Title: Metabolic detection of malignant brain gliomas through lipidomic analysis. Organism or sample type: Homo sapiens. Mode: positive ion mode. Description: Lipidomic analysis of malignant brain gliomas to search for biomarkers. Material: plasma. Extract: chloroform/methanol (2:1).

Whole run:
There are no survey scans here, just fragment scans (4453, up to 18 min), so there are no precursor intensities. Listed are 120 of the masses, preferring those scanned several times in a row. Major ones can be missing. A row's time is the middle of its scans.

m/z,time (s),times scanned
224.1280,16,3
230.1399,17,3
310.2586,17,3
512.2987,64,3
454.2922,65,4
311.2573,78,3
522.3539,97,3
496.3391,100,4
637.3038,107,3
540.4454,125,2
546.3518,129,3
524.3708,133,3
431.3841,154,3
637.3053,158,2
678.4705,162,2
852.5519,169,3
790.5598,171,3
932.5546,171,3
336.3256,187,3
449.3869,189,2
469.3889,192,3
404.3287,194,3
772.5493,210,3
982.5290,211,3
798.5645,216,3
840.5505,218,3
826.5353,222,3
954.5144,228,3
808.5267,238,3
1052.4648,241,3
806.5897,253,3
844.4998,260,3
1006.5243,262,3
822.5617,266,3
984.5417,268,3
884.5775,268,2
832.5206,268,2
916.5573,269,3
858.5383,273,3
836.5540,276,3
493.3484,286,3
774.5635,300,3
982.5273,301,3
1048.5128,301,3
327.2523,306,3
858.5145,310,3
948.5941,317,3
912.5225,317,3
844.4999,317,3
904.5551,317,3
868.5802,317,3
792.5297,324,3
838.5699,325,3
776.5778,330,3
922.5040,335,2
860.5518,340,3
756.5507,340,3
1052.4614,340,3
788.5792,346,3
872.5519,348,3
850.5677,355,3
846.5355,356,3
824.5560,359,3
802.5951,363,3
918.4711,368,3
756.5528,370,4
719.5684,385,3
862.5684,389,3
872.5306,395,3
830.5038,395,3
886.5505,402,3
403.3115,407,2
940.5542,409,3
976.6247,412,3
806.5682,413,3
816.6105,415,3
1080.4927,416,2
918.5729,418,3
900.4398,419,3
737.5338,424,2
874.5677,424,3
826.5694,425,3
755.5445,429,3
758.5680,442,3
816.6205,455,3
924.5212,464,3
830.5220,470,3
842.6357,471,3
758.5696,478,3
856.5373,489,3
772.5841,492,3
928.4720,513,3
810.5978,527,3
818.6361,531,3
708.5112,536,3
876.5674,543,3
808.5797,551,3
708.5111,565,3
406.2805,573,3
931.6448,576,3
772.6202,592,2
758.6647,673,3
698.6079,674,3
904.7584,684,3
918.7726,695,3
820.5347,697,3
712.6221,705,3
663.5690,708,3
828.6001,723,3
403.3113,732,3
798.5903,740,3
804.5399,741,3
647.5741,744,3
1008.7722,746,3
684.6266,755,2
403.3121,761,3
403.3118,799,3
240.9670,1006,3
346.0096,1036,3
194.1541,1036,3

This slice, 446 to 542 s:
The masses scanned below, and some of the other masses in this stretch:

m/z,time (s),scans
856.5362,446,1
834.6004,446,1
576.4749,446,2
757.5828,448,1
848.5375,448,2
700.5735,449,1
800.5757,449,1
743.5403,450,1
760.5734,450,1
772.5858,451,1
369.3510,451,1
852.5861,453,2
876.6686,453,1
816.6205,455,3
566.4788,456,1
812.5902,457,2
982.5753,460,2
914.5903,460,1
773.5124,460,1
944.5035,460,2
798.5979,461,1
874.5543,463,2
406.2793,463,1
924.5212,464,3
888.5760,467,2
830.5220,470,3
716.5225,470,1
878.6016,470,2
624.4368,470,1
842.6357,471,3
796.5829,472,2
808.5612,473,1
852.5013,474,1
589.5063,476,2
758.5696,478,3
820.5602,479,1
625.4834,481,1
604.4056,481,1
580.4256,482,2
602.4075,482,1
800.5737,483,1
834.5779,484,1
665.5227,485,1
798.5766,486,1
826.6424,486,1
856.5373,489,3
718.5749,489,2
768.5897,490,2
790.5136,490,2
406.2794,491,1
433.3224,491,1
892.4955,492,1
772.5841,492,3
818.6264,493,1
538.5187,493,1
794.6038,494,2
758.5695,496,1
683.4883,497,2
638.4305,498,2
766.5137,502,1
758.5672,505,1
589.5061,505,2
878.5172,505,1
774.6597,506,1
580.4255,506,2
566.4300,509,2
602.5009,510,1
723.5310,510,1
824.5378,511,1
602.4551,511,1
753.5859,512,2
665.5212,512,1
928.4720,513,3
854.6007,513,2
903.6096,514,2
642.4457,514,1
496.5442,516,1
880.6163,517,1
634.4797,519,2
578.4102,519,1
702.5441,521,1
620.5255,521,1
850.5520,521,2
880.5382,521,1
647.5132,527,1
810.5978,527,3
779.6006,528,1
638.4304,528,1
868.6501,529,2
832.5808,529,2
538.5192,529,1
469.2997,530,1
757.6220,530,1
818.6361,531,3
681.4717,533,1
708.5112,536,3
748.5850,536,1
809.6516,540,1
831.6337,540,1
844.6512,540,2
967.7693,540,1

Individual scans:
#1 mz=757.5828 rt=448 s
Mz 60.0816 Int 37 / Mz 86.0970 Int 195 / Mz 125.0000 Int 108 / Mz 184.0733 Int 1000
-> Low-mass fragments fit 86.0970 C5H12N+. Ranked ion formulas (unconfirmed): C42H82N2O7P+, score 0.31. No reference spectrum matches.

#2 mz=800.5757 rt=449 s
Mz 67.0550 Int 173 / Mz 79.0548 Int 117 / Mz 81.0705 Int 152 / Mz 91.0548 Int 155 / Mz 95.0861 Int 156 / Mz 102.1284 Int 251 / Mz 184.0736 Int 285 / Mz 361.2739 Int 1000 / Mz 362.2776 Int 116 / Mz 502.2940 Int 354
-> Ion formula probably C44H83NO9P+. Confidence 0.54.
Peak assignments:
  502.2940 = C25H45NO7P+
  361.2739 = C23H37O3+
  102.1284 = C6H16N+
  95.0861 = C7H11+
  91.0548 = C7H7+
  81.0705 = C6H9+
  79.0548 = C6H7+
  67.0550 = C5H7+

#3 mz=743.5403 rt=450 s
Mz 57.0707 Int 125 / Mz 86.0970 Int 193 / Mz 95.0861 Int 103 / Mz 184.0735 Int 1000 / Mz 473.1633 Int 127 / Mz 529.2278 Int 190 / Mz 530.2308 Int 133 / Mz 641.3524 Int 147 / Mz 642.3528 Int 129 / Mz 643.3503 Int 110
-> Low-mass fragments fit 95.0861 C7H11+, 86.0970 C5H12N+, 57.0707 C4H9+. Formula: undetermined. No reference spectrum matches.

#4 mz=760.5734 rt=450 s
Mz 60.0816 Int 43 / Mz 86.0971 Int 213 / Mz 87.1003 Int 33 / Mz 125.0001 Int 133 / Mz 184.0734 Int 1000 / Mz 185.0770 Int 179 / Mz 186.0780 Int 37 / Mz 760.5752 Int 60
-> Probably PC 34:2, C42H80NO8P, as [M+H]+. The selected precursor is its M+2 isotope peak. Confidence 0.72.

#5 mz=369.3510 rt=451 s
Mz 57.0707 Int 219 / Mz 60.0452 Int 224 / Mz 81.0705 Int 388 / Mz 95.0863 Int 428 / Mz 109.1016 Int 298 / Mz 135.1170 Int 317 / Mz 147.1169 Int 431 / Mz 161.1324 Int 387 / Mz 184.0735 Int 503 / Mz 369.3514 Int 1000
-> Low-mass fragments fit 161.1324 C12H17+, 147.1169 C11H15+, 135.1170 C10H15+, 109.1016 C8H13+, 95.0863 C7H11+, 81.0705 C6H9+, 60.0452 C2H6NO+, 57.0707 C4H9+. Formula: undetermined. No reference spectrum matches.

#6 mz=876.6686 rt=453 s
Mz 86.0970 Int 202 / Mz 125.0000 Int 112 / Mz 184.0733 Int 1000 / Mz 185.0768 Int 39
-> Probably PC 40:1;O2, C48H94NO10P, as [M+H]+. Confidence 0.74.
Peak assignments:
  125.0000 = C2H6O4P+
  86.0970 = C5H12N+

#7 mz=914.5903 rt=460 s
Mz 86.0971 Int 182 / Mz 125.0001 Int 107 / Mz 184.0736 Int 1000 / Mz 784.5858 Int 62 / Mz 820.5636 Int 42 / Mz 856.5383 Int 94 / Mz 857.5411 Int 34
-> A weak lead: PC 44:10;O2, C52H84NO10P, [M+H]+. Confidence 0.67.
Peak assignments:
  820.5636 = C50H79NO6P+ loss of C2H6O4
  125.0001 = C2H6O4P+
  86.0971 = C5H12N+

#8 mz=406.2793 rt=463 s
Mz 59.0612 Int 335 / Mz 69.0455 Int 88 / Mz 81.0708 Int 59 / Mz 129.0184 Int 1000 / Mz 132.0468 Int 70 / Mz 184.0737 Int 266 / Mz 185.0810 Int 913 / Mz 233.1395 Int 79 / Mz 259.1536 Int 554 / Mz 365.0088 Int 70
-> Tentatively CCCCCCOC(=O)C(O)(CC(=O)OCCCC)CC(=O)OCCCC or a related isomer (C20H36O7, [M+NH4]+). Confidence 0.50. Likely class: Carboxylic acids and derivatives.
Structure candidates for C20H36O7 [M+NH4]+, most likely first:
  CCCCCCOC(=O)C(O)(CC(=O)OCCCC)CC(=O)OCCCC (5%)
  tributyl 2-ethoxypropane-1,2,3-tricarboxylate, CCCCOC(=O)CC(CC(=O)OCCCC)(OCC)C(=O)OCCCC (5%)
  other (90%)
Peak assignments:
  259.1536 = C13H23O5+
  233.1395 = C11H21O5+
  185.0810 = C9H13O4+
  129.0184 = C5H5O4+
  81.0708 = C6H9+

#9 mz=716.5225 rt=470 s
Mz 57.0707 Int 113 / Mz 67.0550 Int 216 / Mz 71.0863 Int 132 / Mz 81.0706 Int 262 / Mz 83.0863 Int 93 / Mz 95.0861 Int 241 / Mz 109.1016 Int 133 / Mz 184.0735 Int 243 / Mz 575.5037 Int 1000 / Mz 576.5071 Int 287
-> Composition C39H75NO8P+; not identified further. Confidence 0.98. Likely class: Glycerophospholipids. This scan alone may not settle the call.
Peak assignments:
  575.5037 = C37H67O4+
  109.1016 = C8H13+
  95.0861 = C7H11+
  83.0863 = C6H11+
  81.0706 = C6H9+
  71.0863 = C5H11+
  67.0550 = C5H7+
  57.0707 = C4H9+

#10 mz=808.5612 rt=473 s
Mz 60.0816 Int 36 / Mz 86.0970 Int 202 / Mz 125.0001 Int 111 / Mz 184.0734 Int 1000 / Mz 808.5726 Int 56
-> Tentatively CCCCCCCCCCCCCCCC(=O)OCC(COP(=O)([O-])OCC[N+](C)(C)C)OC(=O)CCCCCCCC1OOC(CCCCCCCC)O1 or a related isomer (C42H82NO11P, [M+H]+). Confidence 0.53. Likely class: Glycerophospholipids.
Structure candidates for C42H82NO11P [M+H]+, most likely first:
  CCCCCCCCCCCCCCCC(=O)OCC(COP(=O)([O-])OCC[N+](C)(C)C)OC(=O)CCCCCCCC1OOC(CCCCCCCC)O1 (18%)
  other (82%)
Peak assignments:
  808.5726 = C42H83NO11P+ (precursor)
  125.0001 = C2H6O4P+
  86.0970 = C5H12N+

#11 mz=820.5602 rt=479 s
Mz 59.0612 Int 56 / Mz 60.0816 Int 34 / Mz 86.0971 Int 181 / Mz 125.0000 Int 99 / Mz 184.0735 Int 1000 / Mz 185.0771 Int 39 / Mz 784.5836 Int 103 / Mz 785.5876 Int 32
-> Precursor loses HCl to 784.5836. Low-mass fragments fit 86.0971 C5H12N+, 59.0612 C2H7N2+. Formula: undetermined. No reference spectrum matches.

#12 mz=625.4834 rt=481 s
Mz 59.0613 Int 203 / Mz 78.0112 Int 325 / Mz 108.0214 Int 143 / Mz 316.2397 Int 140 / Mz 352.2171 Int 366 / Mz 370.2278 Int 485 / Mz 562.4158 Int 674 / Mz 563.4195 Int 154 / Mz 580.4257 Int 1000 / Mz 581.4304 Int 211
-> Precursor loses C2H7N to 580.4257. Low-mass fragments fit 59.0613 C2H7N2+. Formula: undetermined. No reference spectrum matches.

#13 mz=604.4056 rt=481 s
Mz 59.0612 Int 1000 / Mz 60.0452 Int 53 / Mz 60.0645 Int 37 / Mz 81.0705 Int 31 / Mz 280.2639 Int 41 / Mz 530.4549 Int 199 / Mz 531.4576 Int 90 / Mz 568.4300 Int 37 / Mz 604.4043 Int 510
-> Low-mass fragments fit 60.0452 C2H6NO+, 59.0612 C2H7N2+. Formula: undetermined. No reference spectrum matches.

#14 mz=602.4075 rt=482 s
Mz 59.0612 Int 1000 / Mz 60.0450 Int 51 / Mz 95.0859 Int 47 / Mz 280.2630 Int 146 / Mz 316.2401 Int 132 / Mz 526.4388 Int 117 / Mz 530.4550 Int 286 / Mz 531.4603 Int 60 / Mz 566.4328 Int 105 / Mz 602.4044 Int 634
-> Precursor loses HCl to 566.4328. Low-mass fragments fit 60.0450 C2H6NO+, 59.0612 C2H7N2+. Formula: undetermined. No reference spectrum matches.

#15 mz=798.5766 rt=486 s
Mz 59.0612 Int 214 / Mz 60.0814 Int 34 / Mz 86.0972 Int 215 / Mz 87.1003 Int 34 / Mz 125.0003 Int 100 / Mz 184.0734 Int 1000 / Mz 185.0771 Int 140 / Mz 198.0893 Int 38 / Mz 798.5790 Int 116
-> Low-mass fragments fit 86.0972 C5H12N+, 59.0612 C2H7N2+. Formula: undetermined. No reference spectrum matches.

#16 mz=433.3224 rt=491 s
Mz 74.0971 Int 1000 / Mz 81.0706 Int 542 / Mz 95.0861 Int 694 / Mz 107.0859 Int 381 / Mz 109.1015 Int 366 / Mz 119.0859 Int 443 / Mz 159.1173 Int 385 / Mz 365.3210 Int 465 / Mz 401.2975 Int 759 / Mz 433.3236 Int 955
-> Precursor loses CH4O to 401.2975. Low-mass fragments fit 159.1173 C12H15+, 119.0859 C9H11+, 109.1015 C8H13+, 107.0859 C8H11+, 95.0861 C7H11+, 81.0706 C6H9+, 74.0971 C4H12N+. Formula: undetermined. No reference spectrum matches.

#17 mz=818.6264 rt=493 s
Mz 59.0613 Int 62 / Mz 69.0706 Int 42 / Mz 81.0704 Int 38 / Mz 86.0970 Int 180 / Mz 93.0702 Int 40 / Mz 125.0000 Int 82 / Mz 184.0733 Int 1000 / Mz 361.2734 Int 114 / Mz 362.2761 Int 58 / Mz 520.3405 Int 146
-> Ion formula probably C45H89NO9P+. This ion alone may not settle the call. Confidence 0.51.
Peak assignments:
  520.3405 = C26H51NO7P+
  361.2734 = C23H37O3+
  125.0000 = C2H6O4P+
  86.0970 = C5H12N+
  69.0706 = C5H9+

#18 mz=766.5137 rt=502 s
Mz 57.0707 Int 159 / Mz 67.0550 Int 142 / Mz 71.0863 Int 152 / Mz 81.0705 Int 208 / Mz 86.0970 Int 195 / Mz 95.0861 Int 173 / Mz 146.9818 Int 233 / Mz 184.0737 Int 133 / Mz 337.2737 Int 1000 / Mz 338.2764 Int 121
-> Low-mass fragments fit 95.0861 C7H11+, 86.0970 C5H12N+, 81.0705 C6H9+, 71.0863 C5H11+, 67.0550 C5H7+, 57.0707 C4H9+. Formula: undetermined. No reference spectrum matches.

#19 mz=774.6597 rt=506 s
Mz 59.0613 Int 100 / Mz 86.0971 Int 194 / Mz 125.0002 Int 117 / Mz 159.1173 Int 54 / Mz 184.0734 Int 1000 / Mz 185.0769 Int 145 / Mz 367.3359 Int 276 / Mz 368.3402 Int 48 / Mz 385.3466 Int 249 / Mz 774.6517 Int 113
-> Low-mass fragments fit 159.1173 C12H15+, 86.0971 C5H12N+, 59.0613 C2H7N2+. Formula: undetermined. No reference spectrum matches.

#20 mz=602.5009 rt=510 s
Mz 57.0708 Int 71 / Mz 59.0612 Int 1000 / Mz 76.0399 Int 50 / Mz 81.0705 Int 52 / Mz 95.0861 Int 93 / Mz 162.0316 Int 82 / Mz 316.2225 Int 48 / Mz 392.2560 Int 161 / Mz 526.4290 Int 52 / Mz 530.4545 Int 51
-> Low-mass fragments fit 95.0861 C7H11+, 81.0705 C6H9+, 59.0612 C2H7N2+, 57.0708 C4H9+. Formula: undetermined. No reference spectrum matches.

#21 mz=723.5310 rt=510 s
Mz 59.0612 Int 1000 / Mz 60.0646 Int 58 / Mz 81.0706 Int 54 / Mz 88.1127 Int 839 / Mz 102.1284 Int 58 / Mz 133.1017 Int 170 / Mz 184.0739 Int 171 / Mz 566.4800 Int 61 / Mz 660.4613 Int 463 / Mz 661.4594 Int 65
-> Ion formula probably C40H77NaO7P+. This ion alone may not settle the call. Much of the strong signal is not assigned to this ion.

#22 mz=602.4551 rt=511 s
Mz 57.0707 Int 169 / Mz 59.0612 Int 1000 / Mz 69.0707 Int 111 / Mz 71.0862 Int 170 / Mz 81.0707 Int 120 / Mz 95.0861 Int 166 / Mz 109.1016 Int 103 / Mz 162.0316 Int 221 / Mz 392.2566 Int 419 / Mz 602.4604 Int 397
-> Low-mass fragments fit 109.1016 C8H13+, 95.0861 C7H11+, 81.0707 C6H9+, 71.0862 C5H11+, 69.0707 C5H9+, 59.0612 C2H7N2+, 57.0707 C4H9+. Formula: undetermined. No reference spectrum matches.

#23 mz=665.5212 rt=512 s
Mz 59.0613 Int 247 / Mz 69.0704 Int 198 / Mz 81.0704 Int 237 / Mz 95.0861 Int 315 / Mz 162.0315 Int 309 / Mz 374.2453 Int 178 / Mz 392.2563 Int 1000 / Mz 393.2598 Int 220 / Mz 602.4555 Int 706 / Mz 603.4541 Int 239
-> Low-mass fragments fit 95.0861 C7H11+, 81.0704 C6H9+, 69.0704 C5H9+, 59.0613 C2H7N2+. Ranked ion formulas (unconfirmed): C35H74N2O7P+, score 0.12. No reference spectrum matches.

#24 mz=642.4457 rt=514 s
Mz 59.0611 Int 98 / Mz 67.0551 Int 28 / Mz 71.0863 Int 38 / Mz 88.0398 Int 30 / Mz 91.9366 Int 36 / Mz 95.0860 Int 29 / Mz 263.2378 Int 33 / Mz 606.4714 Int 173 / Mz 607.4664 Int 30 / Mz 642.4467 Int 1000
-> Precursor loses HCl to 606.4714. Low-mass fragments fit 95.0860 C7H11+, 88.0398 C3H6NO2+, 71.0863 C5H11+, 67.0551 C5H7+, 59.0611 C2H7N2+. Formula: undetermined. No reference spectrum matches.

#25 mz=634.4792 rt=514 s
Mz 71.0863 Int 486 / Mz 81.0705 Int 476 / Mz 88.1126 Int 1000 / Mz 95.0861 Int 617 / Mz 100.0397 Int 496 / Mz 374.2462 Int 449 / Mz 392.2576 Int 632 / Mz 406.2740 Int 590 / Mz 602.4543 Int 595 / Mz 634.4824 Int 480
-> Precursor loses CH4O to 602.4543. Ranked ion formulas (unconfirmed): C34H69NO7P+, score 0.70; C41H64NO4+, score 0.21. The first would be C34H68NO7P as [M+H]+. Under C34H69NO7P+: assigned product ions: 602.4543 C33H65NO6P+, 406.2740 C20H41NO5P+, 392.2576 C19H39NO5P+, 374.2462 C19H37NO4P+, 100.0397 C4H6NO2+, 95.0861 C7H11+, 88.1126 C5H14N+, 81.0705 C6H9+, 71.0863 C5H11+. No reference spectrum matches.

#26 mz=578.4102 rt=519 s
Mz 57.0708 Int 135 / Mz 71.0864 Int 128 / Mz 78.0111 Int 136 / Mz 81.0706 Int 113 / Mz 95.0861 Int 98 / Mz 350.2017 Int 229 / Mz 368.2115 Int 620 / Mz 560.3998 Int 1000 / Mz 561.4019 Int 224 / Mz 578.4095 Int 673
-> Precursor loses H2O to 560.3998. Low-mass fragments fit 95.0861 C7H11+, 81.0706 C6H9+, 71.0864 C5H11+, 57.0708 C4H9+. Ranked ion formulas (unconfirmed): C39H52N3O+, score 0.22. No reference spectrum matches.

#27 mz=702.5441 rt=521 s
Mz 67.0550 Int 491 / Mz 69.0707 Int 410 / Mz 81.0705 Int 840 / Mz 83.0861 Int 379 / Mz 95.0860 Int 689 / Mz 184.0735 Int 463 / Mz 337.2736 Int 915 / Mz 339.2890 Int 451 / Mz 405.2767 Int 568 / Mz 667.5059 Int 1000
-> Ranked ion formulas (unconfirmed): C39H77NO7P+, score 0.65. The first would be C39H76NO7P as [M+H]+. Under C39H77NO7P+: assigned product ions: 667.5059 C39H72O6P+, 405.2767 C21H42O5P+, 339.2890 C21H39O3+, 337.2736 C21H37O3+, 95.0860 C7H11+, 83.0861 C6H11+, 81.0705 C6H9+, 69.0707 C5H9+, 67.0550 C5H7+. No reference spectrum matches.

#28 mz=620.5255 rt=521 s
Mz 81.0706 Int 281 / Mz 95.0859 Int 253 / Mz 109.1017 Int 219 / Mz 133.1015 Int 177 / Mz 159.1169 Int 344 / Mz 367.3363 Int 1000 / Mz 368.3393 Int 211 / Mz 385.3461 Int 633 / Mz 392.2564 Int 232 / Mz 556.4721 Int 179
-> Low-mass fragments fit 159.1169 C12H15+, 133.1015 C10H13+, 109.1017 C8H13+, 95.0859 C7H11+, 81.0706 C6H9+. Formula: undetermined. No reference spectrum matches.

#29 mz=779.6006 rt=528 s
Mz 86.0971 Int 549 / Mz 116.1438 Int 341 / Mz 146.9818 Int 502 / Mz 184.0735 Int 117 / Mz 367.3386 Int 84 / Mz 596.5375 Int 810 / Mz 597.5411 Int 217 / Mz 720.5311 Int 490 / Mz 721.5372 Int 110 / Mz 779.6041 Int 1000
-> Likely formula C43H85N2O6P ([M+Na]+, ion C43H85N2NaO6P+). Confidence 0.90. Likely class: Sphingolipids.
Peak assignments:
  779.6041 = C43H85N2NaO6P+ (precursor)
  720.5311 = C40H76NNaO6P+ loss of C3H9N
  367.3386 = C27H43+
  146.9818 = C2H5NaO4P+
  116.1438 = C7H18N+
  86.0971 = C5H12N+

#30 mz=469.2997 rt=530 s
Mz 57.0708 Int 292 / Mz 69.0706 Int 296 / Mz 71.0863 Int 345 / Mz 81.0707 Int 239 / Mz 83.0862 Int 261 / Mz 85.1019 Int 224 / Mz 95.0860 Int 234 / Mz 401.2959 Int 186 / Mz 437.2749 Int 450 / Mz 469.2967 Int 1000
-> Precursor loses CH4O to 437.2749. Low-mass fragments fit 95.0860 C7H11+, 85.1019 C6H13+, 83.0862 C6H11+, 81.0707 C6H9+, 71.0863 C5H11+, 69.0706 C5H9+, 57.0708 C4H9+. Formula: undetermined. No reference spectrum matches.

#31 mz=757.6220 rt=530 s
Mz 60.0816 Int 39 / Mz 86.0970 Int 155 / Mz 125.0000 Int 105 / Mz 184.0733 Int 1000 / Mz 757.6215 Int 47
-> Appears at about the same time as scan 29, and together they fit one molecule, C43H85N2O6P, as [M+Na]+ there and [M+H]+ here. Lipid: SM 38:2;O2 (C43H85N2O6P, [M+H]+).
Peak assignments:
  757.6215 = C43H86N2O6P+ (precursor)
  125.0000 = C2H6O4P+
  86.0970 = C5H12N+

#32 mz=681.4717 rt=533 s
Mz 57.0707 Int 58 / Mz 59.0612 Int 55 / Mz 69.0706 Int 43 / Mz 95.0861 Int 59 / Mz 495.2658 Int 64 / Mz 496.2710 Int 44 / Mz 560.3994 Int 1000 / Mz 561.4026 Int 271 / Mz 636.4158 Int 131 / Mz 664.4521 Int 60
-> Precursor loses C2H7N to 636.4158. Low-mass fragments fit 95.0861 C7H11+, 59.0612 C2H7N2+, 57.0707 C4H9+. Formula: undetermined. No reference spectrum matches.

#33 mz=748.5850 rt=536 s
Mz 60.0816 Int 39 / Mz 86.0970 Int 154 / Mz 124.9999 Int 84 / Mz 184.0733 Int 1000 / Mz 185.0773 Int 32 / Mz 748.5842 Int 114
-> PC 33:0, C41H82NO8P, [M+H]+; phosphatidylcholine by its class-specific fragments. Sum composition; the individual chains are not resolved.
Peak assignments:
  748.5842 = C41H83NO8P+ (precursor)
  124.9999 = C2H6O4P+
  86.0970 = C5H12N+

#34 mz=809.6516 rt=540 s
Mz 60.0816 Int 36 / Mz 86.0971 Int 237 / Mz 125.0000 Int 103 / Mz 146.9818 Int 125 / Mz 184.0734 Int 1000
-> Probably SM 42:4;O2, C47H89N2O6P, as [M+H]+. This ion alone may not settle the call. Confidence 0.89.
Peak assignments:
  125.0000 = C2H6O4P+
  86.0971 = C5H12N+

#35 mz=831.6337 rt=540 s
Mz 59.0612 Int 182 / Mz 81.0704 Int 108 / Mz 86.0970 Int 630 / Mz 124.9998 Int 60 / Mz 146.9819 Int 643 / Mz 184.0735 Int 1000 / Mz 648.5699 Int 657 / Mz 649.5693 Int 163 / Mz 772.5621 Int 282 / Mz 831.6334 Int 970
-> Comes out with scan 34, and the two masses fit one molecule, C47H89N2O6P, as [M+H]+ there and [M+Na]+ here. The ion is then C47H89N2NaO6P+.
Peak assignments:
  831.6334 = C47H89N2NaO6P+ (precursor)
  772.5621 = C44H80NNaO6P+ loss of C3H9N
  146.9819 = C2H5NaO4P+
  86.0970 = C5H12N+
  81.0704 = C6H9+
  59.0612 = C2H7N2+

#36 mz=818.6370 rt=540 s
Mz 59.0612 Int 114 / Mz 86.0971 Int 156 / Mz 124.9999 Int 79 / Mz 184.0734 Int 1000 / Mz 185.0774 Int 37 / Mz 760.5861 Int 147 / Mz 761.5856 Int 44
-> Low-mass fragments fit 86.0971 C5H12N+, 59.0612 C2H7N2+. Formula: undetermined. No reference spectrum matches.

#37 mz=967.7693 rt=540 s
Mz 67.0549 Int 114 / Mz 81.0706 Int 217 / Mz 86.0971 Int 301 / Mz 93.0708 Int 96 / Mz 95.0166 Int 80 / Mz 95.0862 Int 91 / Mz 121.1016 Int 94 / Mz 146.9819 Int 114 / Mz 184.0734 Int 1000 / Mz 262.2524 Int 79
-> Low-mass fragments fit 121.1016 C9H13+, 95.0862 C7H11+, 93.0708 C7H9+, 86.0971 C5H12N+, 81.0706 C6H9+, 67.0549 C5H7+. Formula: undetermined. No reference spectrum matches.

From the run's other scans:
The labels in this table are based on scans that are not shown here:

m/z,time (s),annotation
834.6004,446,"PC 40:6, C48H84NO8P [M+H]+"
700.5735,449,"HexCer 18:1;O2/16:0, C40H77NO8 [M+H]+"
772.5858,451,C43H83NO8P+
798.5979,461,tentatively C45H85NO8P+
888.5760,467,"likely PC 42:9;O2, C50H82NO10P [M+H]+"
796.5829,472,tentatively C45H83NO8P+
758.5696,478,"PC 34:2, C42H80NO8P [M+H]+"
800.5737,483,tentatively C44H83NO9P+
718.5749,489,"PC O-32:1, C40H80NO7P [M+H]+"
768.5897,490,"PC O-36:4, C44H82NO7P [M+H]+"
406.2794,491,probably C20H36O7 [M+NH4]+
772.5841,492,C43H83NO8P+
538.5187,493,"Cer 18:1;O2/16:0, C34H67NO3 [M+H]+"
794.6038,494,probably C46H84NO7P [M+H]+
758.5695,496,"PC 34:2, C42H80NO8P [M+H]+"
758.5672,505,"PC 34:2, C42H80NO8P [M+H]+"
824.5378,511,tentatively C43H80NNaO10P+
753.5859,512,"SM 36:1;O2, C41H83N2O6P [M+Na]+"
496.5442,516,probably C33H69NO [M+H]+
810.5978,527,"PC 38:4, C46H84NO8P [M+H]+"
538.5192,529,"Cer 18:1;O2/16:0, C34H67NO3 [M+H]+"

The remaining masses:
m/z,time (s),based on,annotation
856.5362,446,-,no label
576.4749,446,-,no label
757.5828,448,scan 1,no label
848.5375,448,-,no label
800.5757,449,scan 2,tentatively C44H83NO9P+
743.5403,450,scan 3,no label
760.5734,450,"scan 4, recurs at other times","perhaps an isotope peak of C42H81NO8P+ (perhaps background, or a peak's tail)"
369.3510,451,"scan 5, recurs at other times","no label (perhaps background, or a peak's tail)"
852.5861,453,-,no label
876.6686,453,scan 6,"likely PC 40:1;O2, C48H94NO10P [M+H]+"
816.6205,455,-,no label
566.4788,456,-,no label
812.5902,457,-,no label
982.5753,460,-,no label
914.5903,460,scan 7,"tentatively PC 44:10;O2, C52H84NO10P [M+H]+"
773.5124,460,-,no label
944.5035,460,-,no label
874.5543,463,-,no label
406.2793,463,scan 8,"tentatively CCCCCCOC(=O)C(O)(CC(=O)OCCCC)CC(=O)OCCCC or an isomer, C20H36O7 [M+NH4]+, usually a lab contaminant"
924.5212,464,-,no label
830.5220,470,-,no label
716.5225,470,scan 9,probably C39H75NO8P+
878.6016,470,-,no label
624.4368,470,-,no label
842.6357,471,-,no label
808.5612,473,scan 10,"tentatively CCCCCCCCCCCCCCCC(=O)OCC(COP(=O)([O-])OCC[N+](C)(C)C)OC(=O)CCCCCCCC1OOC(CCCCCCCC)O1 or an isomer, C42H82NO11P [M+H]+"
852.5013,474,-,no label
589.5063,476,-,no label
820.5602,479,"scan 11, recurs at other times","no label (perhaps background, or a peak's tail)"
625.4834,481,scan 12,no label
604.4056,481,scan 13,no label
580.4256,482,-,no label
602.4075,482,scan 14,no label
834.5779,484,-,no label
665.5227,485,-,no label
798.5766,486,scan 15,no label
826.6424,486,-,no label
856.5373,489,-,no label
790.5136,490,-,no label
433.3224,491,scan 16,no label
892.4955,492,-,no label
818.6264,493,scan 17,tentatively C45H89NO9P+
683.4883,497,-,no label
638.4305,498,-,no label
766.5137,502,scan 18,no label
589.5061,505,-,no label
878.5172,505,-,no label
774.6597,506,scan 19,no label
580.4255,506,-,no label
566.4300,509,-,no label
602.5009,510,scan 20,no label
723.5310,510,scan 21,tentatively C40H77NaO7P+ (the spectrum may be mixed)
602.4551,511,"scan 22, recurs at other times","no label (perhaps background, or a peak's tail)"
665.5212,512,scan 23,no label
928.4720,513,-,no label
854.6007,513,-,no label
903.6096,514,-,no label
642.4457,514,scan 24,no label
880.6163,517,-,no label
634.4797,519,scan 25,no label
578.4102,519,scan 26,no label
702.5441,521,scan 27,no label
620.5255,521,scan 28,no label
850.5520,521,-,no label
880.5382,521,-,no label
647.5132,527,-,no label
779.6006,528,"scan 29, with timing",probably [M+Na]+ of the molecule that gives 757.6220 (SM 38:2;O2)
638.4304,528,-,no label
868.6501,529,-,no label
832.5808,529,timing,probably [M+Na]+ of the molecule that gives 810.5978 (PC 38:4)
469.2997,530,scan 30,no label
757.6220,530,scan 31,"SM 38:2;O2, C43H85N2O6P [M+H]+"
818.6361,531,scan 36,no label
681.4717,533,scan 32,no label
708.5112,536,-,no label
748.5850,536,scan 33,"PC 33:0, C41H82NO8P [M+H]+"
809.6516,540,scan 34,"likely SM 42:4;O2, C47H89N2O6P [M+H]+"
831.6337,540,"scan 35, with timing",probably [M+Na]+ of the molecule that gives 809.6516 (likely SM 42:4;O2)
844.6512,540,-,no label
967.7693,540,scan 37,no label

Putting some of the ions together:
- At 527 s, 2 masses probably come from one molecule, PC 38:4 (C46H84NO8P): 810.5978 [M+H]+ and 832.5808 [M+Na]+.
- At 530 s, 2 masses probably come from one molecule, SM 38:2;O2 (C43H85N2O6P): 757.6220 [M+H]+ and 779.6006 [M+Na]+.
- At 540 s, 2 masses probably come from one molecule, likely SM 42:4;O2 (C47H89N2O6P): 809.6516 [M+H]+ and 831.6337 [M+Na]+.